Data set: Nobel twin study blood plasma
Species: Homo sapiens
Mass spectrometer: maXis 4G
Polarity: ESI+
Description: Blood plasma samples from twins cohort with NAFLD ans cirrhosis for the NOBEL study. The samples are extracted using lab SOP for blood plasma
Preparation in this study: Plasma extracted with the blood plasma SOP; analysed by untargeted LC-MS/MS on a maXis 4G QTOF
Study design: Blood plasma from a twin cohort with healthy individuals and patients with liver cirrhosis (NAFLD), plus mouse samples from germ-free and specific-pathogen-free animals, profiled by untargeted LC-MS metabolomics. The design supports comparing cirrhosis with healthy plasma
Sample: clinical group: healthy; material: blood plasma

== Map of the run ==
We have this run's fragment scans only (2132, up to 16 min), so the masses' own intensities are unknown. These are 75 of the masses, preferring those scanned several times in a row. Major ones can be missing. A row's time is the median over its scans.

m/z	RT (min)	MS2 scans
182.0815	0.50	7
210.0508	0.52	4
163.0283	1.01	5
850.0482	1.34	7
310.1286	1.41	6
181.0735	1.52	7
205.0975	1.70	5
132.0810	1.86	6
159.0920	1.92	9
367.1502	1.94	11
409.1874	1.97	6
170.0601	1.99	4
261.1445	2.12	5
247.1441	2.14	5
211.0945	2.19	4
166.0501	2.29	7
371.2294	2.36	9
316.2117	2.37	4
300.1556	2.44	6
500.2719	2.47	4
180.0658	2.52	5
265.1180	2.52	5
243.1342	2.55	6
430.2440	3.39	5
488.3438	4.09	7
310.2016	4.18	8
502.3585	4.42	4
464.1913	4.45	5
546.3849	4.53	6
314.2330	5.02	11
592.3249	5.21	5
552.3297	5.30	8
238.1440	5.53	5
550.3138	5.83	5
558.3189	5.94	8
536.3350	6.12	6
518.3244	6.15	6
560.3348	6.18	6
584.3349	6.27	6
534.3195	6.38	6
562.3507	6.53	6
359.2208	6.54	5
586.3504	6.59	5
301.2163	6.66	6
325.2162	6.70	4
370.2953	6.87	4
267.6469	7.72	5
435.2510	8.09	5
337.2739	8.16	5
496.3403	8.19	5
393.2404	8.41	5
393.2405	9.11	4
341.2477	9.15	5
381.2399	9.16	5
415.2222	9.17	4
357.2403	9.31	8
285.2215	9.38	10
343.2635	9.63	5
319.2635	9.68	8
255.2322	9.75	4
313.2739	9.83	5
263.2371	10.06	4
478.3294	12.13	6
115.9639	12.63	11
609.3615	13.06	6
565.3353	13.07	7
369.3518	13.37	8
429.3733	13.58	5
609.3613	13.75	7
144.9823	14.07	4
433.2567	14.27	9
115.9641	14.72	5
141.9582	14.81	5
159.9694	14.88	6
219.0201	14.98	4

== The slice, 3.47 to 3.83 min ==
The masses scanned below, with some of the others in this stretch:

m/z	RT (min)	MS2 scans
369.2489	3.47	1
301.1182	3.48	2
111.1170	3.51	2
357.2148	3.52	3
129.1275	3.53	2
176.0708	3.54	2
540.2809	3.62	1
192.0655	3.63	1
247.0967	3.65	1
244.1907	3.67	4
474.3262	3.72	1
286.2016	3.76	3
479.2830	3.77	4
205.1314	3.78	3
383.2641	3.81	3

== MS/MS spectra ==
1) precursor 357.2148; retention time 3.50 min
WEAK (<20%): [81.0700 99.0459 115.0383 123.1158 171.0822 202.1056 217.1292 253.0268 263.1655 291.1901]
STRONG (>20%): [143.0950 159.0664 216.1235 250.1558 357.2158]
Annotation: Small ions: 81.0700 C6H9+.

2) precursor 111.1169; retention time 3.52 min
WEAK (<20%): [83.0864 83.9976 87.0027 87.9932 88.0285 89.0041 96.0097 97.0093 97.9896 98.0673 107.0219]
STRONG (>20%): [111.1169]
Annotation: Best ion formula, uncertain: C8H15+.

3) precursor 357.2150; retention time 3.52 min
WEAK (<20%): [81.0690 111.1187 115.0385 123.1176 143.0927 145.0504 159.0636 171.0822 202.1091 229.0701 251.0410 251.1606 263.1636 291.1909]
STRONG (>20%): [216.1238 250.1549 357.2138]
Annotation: Small ions: 143.0927 C5H11N4O+, 115.0385 C5H7O3+.

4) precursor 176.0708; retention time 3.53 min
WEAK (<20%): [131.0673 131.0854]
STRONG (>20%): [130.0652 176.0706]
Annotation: Likely Indole-3-acetic acid, O=C(O)Cc1c[nH]c2ccccc12 (C10H9NO2, [M+H]+). This scan alone may not settle the call.
Chance of each structure for C10H9NO2 [M+H]+: Indole-3-acetic acid, O=C(O)Cc1c[nH]c2ccccc12 (0.77) | other (0.23)
Assigned peaks: 130.0652: C9H8N+ indolylmethyl (quinolinium) | 176.0706: C10H10NO2+ precursor

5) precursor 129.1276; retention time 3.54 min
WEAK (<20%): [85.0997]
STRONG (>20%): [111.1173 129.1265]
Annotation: Best ion formula, uncertain: C8H17O+. This ion alone may not settle the call.
Assigned peaks: 111.1173: C8H15+ loss of H2O | 129.1265: C8H17O+ precursor

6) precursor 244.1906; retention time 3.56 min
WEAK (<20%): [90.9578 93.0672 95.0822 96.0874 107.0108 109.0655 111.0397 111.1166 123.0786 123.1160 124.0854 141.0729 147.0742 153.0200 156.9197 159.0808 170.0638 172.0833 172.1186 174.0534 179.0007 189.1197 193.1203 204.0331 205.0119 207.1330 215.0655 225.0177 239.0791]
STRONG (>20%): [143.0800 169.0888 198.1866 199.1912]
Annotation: Best ion formula, uncertain: C13H26NO3+. Much of the strong signal is not assigned to this ion.

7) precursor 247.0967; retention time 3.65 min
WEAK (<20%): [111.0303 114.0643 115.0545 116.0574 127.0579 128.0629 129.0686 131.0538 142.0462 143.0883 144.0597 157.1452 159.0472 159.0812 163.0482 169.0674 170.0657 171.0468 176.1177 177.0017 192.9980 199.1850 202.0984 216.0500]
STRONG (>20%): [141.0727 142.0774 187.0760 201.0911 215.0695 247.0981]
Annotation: The ion is C14H15O4+.
Assigned peaks: 115.0545: C9H7+ | 128.0629: C10H8+• | 142.0774: C11H10+• | 159.0812: C11H11O+ loss of C3H4O3 | 187.0760: C12H11O2+ loss of C2H4O2 | 201.0911: C13H13O2+ loss of CH2O2 | 215.0695: C13H11O3+ loss of CH4O | 247.0981: C14H15O4+ precursor

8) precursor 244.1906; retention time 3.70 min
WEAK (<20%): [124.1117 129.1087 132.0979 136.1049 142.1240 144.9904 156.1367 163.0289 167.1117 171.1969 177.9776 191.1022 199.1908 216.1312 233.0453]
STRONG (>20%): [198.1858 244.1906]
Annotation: C13H26NO3+; most likely C13H25NO3 as [M+H]+. No structure assigned. Likely class: Carboxylic acids and derivatives.
Assigned peaks: 124.1117: C8H14N+ | 198.1858: C12H24NO+ loss of CH2O2 | 244.1906: C13H26NO3+ precursor

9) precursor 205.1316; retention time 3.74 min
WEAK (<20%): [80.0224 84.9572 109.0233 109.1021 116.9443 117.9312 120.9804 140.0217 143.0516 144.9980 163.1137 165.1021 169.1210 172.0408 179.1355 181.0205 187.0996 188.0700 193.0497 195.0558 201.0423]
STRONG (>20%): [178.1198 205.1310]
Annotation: The ion is C10H18N2NaO+. This scan alone may not settle the call.

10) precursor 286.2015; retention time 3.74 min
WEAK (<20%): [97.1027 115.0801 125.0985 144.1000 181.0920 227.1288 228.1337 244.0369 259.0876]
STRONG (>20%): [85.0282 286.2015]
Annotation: The ion is C15H28NO4+. Likely class: Fatty Acyls.
Assigned peaks: 85.0282: C4H5O2+ | 227.1288: C12H19O4+ loss of C3H9N | 286.2015: C15H28NO4+ precursor

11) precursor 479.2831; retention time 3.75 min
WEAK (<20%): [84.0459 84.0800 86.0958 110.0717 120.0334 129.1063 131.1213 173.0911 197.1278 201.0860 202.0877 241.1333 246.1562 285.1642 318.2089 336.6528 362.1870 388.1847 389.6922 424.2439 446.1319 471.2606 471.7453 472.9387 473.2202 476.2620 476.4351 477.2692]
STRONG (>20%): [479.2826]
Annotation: Small ions: 110.0717 C5H8N3+, 86.0958 C5H12N+.

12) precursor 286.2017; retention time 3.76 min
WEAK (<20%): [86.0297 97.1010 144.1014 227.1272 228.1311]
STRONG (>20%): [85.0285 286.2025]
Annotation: The ion is C15H28NO4+. Likely class: Fatty Acyls.
Assigned peaks: 85.0285: C4H5O2+ | 97.1010: C7H13+ | 144.1014: C7H14NO2+ | 227.1272: C12H19O4+ loss of C3H9N | 286.2025: C15H28NO4+ precursor

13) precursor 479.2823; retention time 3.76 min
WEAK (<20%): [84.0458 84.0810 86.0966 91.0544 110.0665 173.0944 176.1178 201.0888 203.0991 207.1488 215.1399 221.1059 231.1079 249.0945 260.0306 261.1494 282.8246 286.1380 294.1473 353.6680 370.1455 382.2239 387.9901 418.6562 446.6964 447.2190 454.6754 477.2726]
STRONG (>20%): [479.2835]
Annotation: Small ions: 91.0544 C7H7+, 86.0966 C5H12N+, 84.0810 C5H10N+.

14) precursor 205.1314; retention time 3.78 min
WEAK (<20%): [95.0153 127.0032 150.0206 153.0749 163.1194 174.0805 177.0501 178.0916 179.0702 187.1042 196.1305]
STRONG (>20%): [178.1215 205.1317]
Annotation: The ion is C10H18N2NaO+. This scan alone may not settle the call.

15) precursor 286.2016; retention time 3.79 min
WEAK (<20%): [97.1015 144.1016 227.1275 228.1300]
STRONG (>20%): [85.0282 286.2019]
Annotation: The ion is C15H28NO4+. Likely class: Fatty Acyls.
Assigned peaks: 85.0282: C4H5O2+ | 97.1015: C7H13+ | 144.1016: C7H14NO2+ | 227.1275: C12H19O4+ loss of C3H9N | 286.2019: C15H28NO4+ precursor

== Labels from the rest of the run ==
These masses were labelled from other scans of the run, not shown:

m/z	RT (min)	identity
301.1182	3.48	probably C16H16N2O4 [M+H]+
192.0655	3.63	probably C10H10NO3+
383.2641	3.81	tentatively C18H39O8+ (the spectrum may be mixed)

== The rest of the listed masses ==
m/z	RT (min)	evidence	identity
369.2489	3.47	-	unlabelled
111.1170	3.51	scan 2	tentatively C8H15+
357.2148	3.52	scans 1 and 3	unlabelled
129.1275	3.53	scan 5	tentatively C8H17O+
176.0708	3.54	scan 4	likely Indole-3-acetic acid, C10H9NO2 [M+H]+
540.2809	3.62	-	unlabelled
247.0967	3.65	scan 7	C14H15O4+
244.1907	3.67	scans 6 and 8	probably C13H25NO3 [M+H]+
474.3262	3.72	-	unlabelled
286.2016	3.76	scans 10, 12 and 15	C15H28NO4+
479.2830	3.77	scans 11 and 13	unlabelled
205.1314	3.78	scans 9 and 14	probably C10H18N2NaO+